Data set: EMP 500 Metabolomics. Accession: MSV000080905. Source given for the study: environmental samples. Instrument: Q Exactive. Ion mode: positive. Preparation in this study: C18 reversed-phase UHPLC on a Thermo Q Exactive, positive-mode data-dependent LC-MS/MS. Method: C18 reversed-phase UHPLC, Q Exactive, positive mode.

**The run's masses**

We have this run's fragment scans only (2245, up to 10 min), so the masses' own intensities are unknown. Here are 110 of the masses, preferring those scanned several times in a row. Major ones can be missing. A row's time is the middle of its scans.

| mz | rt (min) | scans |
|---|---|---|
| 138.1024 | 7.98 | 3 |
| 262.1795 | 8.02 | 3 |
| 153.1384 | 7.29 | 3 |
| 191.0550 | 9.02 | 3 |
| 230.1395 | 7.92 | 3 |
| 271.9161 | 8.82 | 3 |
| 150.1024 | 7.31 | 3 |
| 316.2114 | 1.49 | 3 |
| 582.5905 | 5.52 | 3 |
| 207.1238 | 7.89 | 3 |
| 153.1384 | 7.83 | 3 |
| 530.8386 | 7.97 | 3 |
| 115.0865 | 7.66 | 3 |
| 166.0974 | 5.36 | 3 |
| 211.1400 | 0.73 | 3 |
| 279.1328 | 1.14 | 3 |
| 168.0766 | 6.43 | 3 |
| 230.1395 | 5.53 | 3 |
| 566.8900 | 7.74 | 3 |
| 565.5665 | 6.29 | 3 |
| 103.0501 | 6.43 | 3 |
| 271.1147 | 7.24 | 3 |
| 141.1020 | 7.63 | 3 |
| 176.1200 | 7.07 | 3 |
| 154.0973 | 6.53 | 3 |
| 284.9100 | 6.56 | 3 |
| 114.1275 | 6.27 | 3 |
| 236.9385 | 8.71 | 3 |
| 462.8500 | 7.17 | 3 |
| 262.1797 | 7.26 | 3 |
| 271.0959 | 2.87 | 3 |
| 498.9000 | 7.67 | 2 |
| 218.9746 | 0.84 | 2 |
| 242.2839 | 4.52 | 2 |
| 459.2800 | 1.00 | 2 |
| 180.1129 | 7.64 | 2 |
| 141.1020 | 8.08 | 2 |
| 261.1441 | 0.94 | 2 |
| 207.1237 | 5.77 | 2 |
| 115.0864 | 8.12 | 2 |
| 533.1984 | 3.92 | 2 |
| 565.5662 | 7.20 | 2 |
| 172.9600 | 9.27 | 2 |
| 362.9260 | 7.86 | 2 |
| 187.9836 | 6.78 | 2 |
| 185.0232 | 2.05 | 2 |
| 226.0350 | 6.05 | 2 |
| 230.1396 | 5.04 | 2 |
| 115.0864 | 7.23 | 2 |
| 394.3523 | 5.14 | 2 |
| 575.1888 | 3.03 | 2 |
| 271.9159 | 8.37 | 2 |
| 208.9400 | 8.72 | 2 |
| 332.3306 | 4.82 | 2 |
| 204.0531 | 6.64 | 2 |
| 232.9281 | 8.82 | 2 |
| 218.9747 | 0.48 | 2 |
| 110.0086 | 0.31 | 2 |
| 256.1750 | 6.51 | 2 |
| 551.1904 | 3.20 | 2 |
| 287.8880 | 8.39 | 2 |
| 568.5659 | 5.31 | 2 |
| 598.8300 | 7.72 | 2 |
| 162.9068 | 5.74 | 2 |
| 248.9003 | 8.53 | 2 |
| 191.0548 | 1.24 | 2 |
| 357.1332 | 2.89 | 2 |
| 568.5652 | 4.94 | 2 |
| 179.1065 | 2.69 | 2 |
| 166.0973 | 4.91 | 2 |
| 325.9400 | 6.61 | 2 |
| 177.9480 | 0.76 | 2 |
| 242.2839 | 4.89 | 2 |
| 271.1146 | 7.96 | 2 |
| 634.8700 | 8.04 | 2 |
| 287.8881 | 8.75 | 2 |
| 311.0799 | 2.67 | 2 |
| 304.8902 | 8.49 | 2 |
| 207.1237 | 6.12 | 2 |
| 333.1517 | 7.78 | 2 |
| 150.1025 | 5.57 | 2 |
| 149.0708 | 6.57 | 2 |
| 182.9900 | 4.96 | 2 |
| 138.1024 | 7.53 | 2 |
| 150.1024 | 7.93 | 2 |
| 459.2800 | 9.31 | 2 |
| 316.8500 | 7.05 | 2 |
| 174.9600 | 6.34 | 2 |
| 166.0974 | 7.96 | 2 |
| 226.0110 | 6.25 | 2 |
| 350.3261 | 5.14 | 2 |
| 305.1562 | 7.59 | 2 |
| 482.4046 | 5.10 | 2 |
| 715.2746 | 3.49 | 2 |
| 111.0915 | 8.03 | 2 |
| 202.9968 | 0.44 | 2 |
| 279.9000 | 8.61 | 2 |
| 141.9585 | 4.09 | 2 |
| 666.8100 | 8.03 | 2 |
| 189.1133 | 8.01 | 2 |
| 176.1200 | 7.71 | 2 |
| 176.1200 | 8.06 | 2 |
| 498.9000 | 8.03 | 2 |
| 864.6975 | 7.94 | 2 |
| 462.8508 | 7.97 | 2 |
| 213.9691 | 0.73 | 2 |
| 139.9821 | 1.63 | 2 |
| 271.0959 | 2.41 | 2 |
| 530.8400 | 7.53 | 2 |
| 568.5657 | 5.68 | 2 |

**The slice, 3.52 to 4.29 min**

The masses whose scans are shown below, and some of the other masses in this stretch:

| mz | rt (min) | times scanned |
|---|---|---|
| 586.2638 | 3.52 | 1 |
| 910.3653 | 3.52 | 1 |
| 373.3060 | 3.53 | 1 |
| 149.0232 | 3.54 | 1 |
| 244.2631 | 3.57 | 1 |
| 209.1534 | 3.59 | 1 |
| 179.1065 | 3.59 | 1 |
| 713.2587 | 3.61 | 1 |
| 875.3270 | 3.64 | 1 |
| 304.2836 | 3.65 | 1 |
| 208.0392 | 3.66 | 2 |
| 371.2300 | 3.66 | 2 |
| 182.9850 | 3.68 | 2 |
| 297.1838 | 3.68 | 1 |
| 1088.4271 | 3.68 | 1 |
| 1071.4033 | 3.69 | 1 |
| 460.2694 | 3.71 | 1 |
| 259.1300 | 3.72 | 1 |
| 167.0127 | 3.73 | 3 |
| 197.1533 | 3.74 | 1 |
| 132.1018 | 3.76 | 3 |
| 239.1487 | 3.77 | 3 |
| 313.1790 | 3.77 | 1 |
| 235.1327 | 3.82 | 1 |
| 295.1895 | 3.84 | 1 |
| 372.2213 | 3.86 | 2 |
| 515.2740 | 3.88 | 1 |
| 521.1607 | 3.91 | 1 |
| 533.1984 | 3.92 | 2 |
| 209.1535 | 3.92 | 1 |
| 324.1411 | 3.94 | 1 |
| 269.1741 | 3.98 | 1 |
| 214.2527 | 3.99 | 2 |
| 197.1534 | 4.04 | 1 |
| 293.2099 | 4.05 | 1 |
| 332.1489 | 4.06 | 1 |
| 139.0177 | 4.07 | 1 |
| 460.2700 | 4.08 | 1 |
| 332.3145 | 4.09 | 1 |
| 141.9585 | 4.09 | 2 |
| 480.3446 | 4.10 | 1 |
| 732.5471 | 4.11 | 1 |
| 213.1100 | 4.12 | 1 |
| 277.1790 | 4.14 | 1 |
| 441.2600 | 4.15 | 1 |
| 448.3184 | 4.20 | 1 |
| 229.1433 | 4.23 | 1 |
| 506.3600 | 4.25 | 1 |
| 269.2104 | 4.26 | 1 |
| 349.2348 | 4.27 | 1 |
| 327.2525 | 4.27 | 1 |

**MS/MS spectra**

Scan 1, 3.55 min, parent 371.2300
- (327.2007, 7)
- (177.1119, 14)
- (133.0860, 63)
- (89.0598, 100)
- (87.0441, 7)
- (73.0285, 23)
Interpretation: Likely Octaethylene glycol, OCCOCCOCCOCCOCCOCCOCCOCCO or a close isomer (C16H34O9, [M+H]+).
Structure candidates for C16H34O9 [M+H]+, most likely first:
- 0.46 Octaethylene glycol, OCCOCCOCCOCCOCCOCCOCCOCCO
- 0.54 other
Assigned peaks:
- m/z 327.2007 C14H31O8+ (loss of C2H4O)
- m/z 177.1119 C8H17O4+
- m/z 133.0860 C6H13O3+
- m/z 89.0598 C4H9O2+
- m/z 87.0441 C4H7O2+
- m/z 73.0285 C3H5O2+

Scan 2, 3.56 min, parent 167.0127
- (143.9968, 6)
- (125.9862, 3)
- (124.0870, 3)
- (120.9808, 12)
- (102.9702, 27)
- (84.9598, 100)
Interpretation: Likely inorganic or metal-containing ion.

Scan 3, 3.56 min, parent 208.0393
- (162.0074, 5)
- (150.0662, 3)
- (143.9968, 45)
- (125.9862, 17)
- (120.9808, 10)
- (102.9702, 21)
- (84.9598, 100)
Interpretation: Probably not a sample metabolite as such: calcium adduct ion, CaC7H10N3O2+.

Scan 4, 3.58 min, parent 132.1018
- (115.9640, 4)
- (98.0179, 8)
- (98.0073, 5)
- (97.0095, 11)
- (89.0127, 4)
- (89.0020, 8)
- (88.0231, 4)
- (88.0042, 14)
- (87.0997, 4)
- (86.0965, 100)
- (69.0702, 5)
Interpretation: Likely formula C6H13NO2 ([M+H]+, ion C6H14NO2+). Class: Carboxylic acids and derivatives.
Structure candidates for C6H13NO2 [M+H]+, most likely first:
- 0.13 Leucine, CC(C)CC(N)C(=O)O
- 0.06 Isoleucine, CCC(C)C(N)C(=O)O
- 0.04 Norleucine, CCCCC(N)C(=O)O
- 0.77 other
Assigned peaks:
- m/z 86.0965 C5H12N+ (loss of CH2O2)
- m/z 69.0702 C5H9+ (loss of CH5NO2)

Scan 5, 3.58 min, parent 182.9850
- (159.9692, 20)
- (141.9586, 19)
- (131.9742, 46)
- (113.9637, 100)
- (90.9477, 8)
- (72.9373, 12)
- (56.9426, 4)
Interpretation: Likely inorganic or metal-containing ion.

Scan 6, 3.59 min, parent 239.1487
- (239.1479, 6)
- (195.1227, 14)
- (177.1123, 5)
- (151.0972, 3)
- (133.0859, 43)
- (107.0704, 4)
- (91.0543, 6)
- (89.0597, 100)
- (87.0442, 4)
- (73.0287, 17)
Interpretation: Likely pentaethylene glycol, OCCOCCOCCOCCOCCO (C10H22O6, [M+H]+).
Structure candidates for C10H22O6 [M+H]+, most likely first:
- 0.88 pentaethylene glycol, OCCOCCOCCOCCOCCO
- 0.12 other
Assigned peaks:
- m/z 239.1479 C10H23O6+ precursor
- m/z 195.1227 C8H19O5+ (loss of C2H4O)
- m/z 177.1123 C8H17O4+ from *CCOCCOCCOCCO
- m/z 133.0859 C6H13O3+ from *CCOCCOCCO
- m/z 91.0543 C7H7+
- m/z 89.0597 C4H9O2+ from *CCOCCO
- m/z 73.0287 C3H5O2+

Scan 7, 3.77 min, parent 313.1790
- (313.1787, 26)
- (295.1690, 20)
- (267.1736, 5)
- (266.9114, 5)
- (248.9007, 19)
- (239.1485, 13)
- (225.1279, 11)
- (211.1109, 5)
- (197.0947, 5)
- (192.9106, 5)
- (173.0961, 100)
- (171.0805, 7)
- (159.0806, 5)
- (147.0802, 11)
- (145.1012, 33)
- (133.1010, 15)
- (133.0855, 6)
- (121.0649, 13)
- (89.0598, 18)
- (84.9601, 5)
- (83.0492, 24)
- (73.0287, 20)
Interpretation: Ion formula C20H25O3+; adduct and structure open.
Assigned peaks:
- m/z 313.1787 C20H25O3+ precursor
- m/z 295.1690 C20H23O2+ (loss of H2O)
- m/z 267.1736 C19H23O+ (loss of CH2O2)
- m/z 225.1279 C16H17O+ (loss of C4H8O2)
- m/z 211.1109 C15H15O+
- m/z 173.0961 C12H13O+
- m/z 171.0805 C12H11O+
- m/z 159.0806 C11H11O+
- m/z 147.0802 C10H11O+
- m/z 145.1012 C11H13+
- m/z 133.1010 C10H13+
- m/z 121.0649 C8H9O+
- m/z 83.0492 C5H7O+
- m/z 73.0287 C3H5O2+

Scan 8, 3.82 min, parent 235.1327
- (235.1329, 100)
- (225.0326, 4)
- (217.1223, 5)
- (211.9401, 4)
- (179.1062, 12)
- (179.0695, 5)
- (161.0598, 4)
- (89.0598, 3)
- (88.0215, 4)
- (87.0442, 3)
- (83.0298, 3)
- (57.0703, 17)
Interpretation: Ion formula C14H19O3+; adduct and structure open.
Assigned peaks:
- m/z 235.1329 C14H19O3+ precursor
- m/z 217.1223 C14H17O2+ (loss of H2O)
- m/z 179.1062 C11H15O2+ (loss of C3H4O)
- m/z 179.0695 C10H11O3+ (loss of C4H8)
- m/z 161.0598 C10H9O2+ (loss of C4H10O)
- m/z 87.0442 C4H7O2+
- m/z 57.0703 C4H9+

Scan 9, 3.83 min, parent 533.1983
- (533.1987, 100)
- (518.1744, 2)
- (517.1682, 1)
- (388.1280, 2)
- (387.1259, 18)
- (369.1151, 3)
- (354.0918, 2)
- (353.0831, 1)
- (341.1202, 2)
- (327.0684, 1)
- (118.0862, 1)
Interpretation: Tentative composition C25H34NaO11+.
Assigned peaks:
- m/z 533.1987 C25H34NaO11+ precursor
- m/z 518.1744 C24H31NaO11+•
- m/z 517.1682 C24H30NaO11+ (loss of CH4)
- m/z 387.1259 C15H24NaO10+
- m/z 369.1151 C15H22NaO9+
- m/z 341.1202 C14H22NaO8+

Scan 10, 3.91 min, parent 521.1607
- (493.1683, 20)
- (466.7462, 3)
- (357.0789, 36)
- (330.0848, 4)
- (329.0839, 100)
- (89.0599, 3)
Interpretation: Precursor loses CO to 493.1683. Tentative formulas, best first: C20H29N2O14+, score 0.40. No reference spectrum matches.

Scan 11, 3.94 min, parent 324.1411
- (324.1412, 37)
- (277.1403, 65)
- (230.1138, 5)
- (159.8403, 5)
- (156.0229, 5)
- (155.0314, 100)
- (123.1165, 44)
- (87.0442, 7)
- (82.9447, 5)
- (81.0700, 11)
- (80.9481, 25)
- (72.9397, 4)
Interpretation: Likely formula C14H23NO6 ([M+Na]+, ion C14H23NNaO6+).
Assigned peaks:
- m/z 324.1412 C14H23NNaO6+ precursor
- m/z 230.1138 C12H17NNaO2+ (loss of C2H6O4)
- m/z 155.0314 C5H8NaO4+
- m/z 123.1165 C9H15+
- m/z 87.0442 C4H7O2+
- m/z 81.0700 C6H9+

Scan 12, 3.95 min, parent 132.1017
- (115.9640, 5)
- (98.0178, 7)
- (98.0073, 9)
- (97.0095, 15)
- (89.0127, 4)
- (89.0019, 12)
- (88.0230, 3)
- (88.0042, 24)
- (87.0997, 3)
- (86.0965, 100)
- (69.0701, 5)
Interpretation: Likely formula C6H13NO2 ([M+H]+, ion C6H14NO2+).
Structure candidates for C6H13NO2 [M+H]+, most likely first:
- 0.13 Leucine, CC(C)CC(N)C(=O)O
- 0.06 Isoleucine, CCC(C)C(N)C(=O)O
- 0.04 Norleucine, CCCCC(N)C(=O)O
- 0.77 other
Assigned peaks:
- m/z 86.0965 C5H12N+ (loss of CH2O2)
- m/z 69.0701 C5H9+ (loss of CH5NO2)

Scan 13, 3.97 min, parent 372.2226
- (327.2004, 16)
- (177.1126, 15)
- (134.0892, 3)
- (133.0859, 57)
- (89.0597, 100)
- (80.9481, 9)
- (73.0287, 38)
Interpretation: Likely formula C15H30O9 ([M+NH4]+, ion C15H34NO9+).
Structure candidates for C15H30O9 [M+NH4]+, most likely first:
- 0.22 O=COCCOCCOCCOCCOCCOCCOCCO (in silico)
- 0.05 O=C(O)CCOCCOCCOCCOCCOCCOCCO
- 0.73 other
Assigned peaks:
- m/z 327.2004 C14H31O8+ (loss of CH3NO)
- m/z 177.1126 C8H17O4+
- m/z 133.0859 C6H13O3+
- m/z 89.0597 C4H9O2+
- m/z 73.0287 C3H5O2+

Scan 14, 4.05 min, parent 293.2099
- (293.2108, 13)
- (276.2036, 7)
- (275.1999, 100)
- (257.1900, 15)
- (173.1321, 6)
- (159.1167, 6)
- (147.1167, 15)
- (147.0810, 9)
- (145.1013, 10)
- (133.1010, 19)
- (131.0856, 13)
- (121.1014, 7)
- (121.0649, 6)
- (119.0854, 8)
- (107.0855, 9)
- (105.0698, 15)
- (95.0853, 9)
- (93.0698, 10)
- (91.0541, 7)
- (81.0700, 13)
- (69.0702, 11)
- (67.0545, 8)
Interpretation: Likely formula C18H28O3 ([M+H]+, ion C18H29O3+).
Structure candidates for C18H28O3 [M+H]+, most likely first:
- 0.08 10-OPDA, CCC=CCC1C=CC(=O)C1CCCCCCCC(=O)O
- 0.08 8-[3-oxo-2-[(E)-pent-2-enyl]cyclopenten-1-yl]octanoic acid, CCC=CCC1=C(CCCCCCCC(=O)O)CCC1=O
- 0.84 other
Assigned peaks:
- m/z 293.2108 C18H29O3+ precursor
- m/z 275.1999 C18H27O2+ (loss of H2O)
- m/z 257.1900 C18H25O+ (loss of 2 H2O)
- m/z 173.1321 C13H17+
- m/z 159.1167 C12H15+
- m/z 147.1167 C11H15+
- m/z 147.0810 C10H11O+
- m/z 145.1013 C11H13+
- m/z 133.1010 C10H13+
- m/z 131.0856 C10H11+
- m/z 121.1014 C9H13+
- m/z 121.0649 C8H9O+
- m/z 119.0854 C9H11+
- m/z 107.0855 C8H11+
- m/z 105.0698 C8H9+
- m/z 95.0853 C7H11+
- m/z 93.0698 C7H9+
- m/z 91.0541 C7H7+
- m/z 81.0700 C6H9+
- m/z 69.0702 C5H9+
- m/z 67.0545 C5H7+

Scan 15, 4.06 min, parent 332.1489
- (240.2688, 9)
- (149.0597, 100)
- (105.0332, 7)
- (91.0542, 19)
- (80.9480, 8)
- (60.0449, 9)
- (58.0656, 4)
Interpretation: Likely formula C18H18O5 ([M+NH4]+, ion C18H22NO5+).
Structure candidates for C18H18O5 [M+NH4]+, most likely first:
- 0.32 Diethylene glycol dibenzoate, O=C(OCCOCCOC(=O)c1ccccc1)c1ccccc1
- 0.04 2-phenyl-2-[(2-phenyl-1,3-dioxolan-2-yl)oxy]-1,3-dioxolane, c1ccc(C2(OC3(c4ccccc4)OCCO3)OCCO2)cc1
- 0.64 other
Assigned peaks:
- m/z 149.0597 C9H9O2+
- m/z 105.0332 C7H5O+
- m/z 91.0542 C7H7+

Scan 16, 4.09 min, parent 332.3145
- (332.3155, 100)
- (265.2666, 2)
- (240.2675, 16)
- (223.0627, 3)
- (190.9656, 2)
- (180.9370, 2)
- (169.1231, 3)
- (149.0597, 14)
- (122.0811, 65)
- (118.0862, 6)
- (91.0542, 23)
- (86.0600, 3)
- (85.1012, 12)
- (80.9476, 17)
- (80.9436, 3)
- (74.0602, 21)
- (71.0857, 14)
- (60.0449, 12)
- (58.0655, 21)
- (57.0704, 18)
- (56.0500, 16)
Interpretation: Ion formula C19H42NO3+; adduct and structure open. Class: Organonitrogen compounds.
Structure candidates for C19H42NO3 [M]+, most likely first:
- 0.15 CCCCCCCCCCCCCCC[N+](O)(CCO)CCO (in silico)
- 0.85 other
Assigned peaks:
- m/z 332.3155 C19H42NO3+ precursor
- m/z 240.2675 C16H34N+ (loss of C3H8O3)
- m/z 169.1231 C10H17O2+
- m/z 122.0811 C4H12NO3+
- m/z 118.0862 C5H12NO2+
- m/z 91.0542 C7H7+
- m/z 86.0600 C4H8NO+
- m/z 85.1012 C6H13+
- m/z 74.0602 C3H8NO+
- m/z 71.0857 C5H11+
- m/z 60.0449 C2H6NO+
- m/z 58.0655 C3H8N+
- m/z 57.0704 C4H9+
- m/z 56.0500 C3H6N+

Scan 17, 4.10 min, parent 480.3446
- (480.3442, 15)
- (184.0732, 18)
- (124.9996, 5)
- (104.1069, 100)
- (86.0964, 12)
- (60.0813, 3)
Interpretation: Ion formula C24H51NO6P+; adduct and structure open.
Assigned peaks:
- m/z 480.3442 C24H51NO6P+ precursor
- m/z 184.0732 C5H15NO4P+
- m/z 124.9996 C2H6O4P+
- m/z 104.1069 C5H14NO+
- m/z 86.0964 C5H12N+

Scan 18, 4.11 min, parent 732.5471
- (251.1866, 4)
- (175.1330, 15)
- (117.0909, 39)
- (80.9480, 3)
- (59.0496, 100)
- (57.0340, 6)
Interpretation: PPG (12), CC(O)COC(C)COC(C)COC(C)COC(C)COC(C)COC(C)COC(C)COC(C)COC(C)COC(C)COC(C)CO; C36H74O13, [M+NH4]+. No standard was run.
Structure candidates for C36H74O13 [M+NH4]+, most likely first:
- 0.94 PPG (12), CC(O)COC(C)COC(C)COC(C)COC(C)COC(C)COC(C)COC(C)COC(C)COC(C)COC(C)COC(C)CO
- 0.06 other
Assigned peaks:
- m/z 175.1330 C9H19O3+
- m/z 117.0909 C6H13O2+
- m/z 59.0496 C3H7O+
- m/z 57.0340 C3H5O+

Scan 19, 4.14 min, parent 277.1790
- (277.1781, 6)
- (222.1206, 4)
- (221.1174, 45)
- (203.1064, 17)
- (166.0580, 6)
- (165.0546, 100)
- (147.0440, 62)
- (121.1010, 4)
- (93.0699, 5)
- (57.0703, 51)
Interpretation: Ion formula C17H25O3+; adduct and structure open.
Assigned peaks:
- m/z 277.1781 C17H25O3+ precursor
- m/z 221.1174 C13H17O3+ (loss of C4H8)
- m/z 203.1064 C13H15O2+ (loss of C4H10O)
- m/z 165.0546 C9H9O3+
- m/z 147.0440 C9H7O2+
- m/z 121.1010 C9H13+
- m/z 93.0699 C7H9+
- m/z 57.0703 C4H9+

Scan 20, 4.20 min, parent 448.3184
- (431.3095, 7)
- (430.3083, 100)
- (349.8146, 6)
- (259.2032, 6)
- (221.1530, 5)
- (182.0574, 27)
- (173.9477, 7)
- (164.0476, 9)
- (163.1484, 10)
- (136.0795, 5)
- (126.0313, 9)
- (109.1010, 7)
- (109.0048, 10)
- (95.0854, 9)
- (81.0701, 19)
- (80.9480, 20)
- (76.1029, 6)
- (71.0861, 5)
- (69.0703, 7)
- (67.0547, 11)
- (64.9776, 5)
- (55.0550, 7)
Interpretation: Likely formula C23H46NO5P ([M+H]+, ion C23H47NO5P+).
Assigned peaks:
- m/z 430.3083 C23H45NO4P+ (loss of H2O)
- m/z 221.1530 C14H21O2+
- m/z 182.0574 C5H13NO4P+
- m/z 164.0476 C5H11NO3P+
- m/z 163.1484 C12H19+
- m/z 126.0313 C2H9NO3P+
- m/z 109.1010 C8H13+
- m/z 109.0048 C2H6O3P+
- m/z 95.0854 C7H11+
- m/z 81.0701 C6H9+
- m/z 71.0861 C5H11+
- m/z 69.0703 C5H9+
- m/z 67.0547 C5H7+
- m/z 55.0550 C4H7+

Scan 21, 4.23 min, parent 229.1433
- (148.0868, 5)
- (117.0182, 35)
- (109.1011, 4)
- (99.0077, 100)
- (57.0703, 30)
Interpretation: Likely formula C12H20O4 ([M+H]+, ion C12H21O4+).
Assigned peaks:
- m/z 117.0182 C4H5O4+
- m/z 99.0077 C4H3O3+
- m/z 57.0703 C4H9+

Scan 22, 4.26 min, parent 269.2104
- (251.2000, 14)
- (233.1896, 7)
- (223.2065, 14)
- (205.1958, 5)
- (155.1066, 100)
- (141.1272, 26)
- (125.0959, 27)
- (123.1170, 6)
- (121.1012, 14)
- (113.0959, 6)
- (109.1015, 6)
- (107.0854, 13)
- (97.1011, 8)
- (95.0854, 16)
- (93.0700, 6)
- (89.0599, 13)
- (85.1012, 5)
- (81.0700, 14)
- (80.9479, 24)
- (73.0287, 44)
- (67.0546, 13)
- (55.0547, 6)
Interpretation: Ion formula C16H29O3+; adduct and structure open.
Assigned peaks:
- m/z 251.2000 C16H27O2+ (loss of H2O)
- m/z 233.1896 C16H25O+ (loss of 2 H2O)
- m/z 223.2065 C15H27O+ (loss of CH2O2)
- m/z 205.1958 C15H25+ (loss of CH2O2 + H2O)
- m/z 155.1066 C9H15O2+
- m/z 141.1272 C9H17O+
- m/z 125.0959 C8H13O+
- m/z 123.1170 C9H15+
- m/z 121.1012 C9H13+
- m/z 113.0959 C7H13O+
- m/z 109.1015 C8H13+
- m/z 107.0854 C8H11+
- m/z 97.1011 C7H13+
- m/z 95.0854 C7H11+
- m/z 93.0700 C7H9+
- m/z 85.1012 C6H13+
- m/z 81.0700 C6H9+
- m/z 73.0287 C3H5O2+
- m/z 67.0546 C5H7+
- m/z 55.0547 C4H7+

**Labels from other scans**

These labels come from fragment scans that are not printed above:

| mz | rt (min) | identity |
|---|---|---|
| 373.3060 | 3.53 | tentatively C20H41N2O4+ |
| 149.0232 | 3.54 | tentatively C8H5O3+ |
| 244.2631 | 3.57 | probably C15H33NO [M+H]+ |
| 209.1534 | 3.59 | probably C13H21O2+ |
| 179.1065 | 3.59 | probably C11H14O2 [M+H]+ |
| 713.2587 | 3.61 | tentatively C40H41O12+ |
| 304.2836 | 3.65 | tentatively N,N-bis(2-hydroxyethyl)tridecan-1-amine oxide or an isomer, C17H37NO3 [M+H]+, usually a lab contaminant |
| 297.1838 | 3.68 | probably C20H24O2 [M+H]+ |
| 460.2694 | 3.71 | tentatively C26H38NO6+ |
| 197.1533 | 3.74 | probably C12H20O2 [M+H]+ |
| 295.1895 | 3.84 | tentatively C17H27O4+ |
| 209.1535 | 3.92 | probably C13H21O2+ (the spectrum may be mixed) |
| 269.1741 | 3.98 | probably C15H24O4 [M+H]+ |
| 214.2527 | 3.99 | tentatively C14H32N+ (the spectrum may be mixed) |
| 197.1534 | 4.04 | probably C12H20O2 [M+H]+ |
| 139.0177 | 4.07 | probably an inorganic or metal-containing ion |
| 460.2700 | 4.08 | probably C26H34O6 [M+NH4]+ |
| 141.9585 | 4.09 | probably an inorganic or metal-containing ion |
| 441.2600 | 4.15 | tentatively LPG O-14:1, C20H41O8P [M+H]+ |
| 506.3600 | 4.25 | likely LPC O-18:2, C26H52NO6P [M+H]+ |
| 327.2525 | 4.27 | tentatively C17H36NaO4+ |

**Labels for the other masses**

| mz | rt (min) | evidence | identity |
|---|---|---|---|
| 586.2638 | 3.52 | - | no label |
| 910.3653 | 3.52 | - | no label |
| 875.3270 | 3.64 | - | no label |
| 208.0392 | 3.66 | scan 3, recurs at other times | probably a calcium adduct ion (perhaps background, or a peak's tail) |
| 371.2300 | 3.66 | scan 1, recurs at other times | likely Octaethylene glycol or an isomer, C16H34O9 [M+H]+, usually a lab contaminant (perhaps background, or a peak's tail) |
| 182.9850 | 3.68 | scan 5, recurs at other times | probably an inorganic or metal-containing ion (perhaps background, or a peak's tail) |
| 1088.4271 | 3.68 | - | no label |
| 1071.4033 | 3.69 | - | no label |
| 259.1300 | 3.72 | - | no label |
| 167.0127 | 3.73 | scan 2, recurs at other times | probably an inorganic or metal-containing ion (perhaps background, or a peak's tail) |
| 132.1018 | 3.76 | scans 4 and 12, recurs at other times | probably C6H13NO2 [M+H]+ (perhaps background, or a peak's tail) |
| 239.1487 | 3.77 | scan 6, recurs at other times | likely pentaethylene glycol, C10H22O6 [M+H]+, usually a lab contaminant (perhaps background, or a peak's tail) |
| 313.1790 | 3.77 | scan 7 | C20H25O3+ |
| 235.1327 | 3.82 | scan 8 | C14H19O3+ |
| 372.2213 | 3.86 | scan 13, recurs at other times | probably C15H30O9 [M+NH4]+ (perhaps background, or a peak's tail) |
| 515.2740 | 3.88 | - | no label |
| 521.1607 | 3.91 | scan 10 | no label |
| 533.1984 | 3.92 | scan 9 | tentatively C25H34NaO11+ |
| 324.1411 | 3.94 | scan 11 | probably C14H23NO6 [M+Na]+ |
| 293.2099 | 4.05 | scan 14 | probably C18H28O3 [M+H]+ |
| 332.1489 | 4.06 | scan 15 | probably C18H18O5 [M+NH4]+ |
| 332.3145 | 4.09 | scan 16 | C19H42NO3+ |
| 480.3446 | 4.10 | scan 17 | C24H51NO6P+ |
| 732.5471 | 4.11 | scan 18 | PPG (12), C36H74O13 [M+NH4]+, usually a lab contaminant |
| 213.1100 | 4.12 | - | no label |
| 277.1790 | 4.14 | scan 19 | C17H25O3+ |
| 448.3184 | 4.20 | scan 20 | probably C23H46NO5P [M+H]+ |
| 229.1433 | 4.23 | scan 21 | probably C12H20O4 [M+H]+ |
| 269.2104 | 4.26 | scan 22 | C16H29O3+ |
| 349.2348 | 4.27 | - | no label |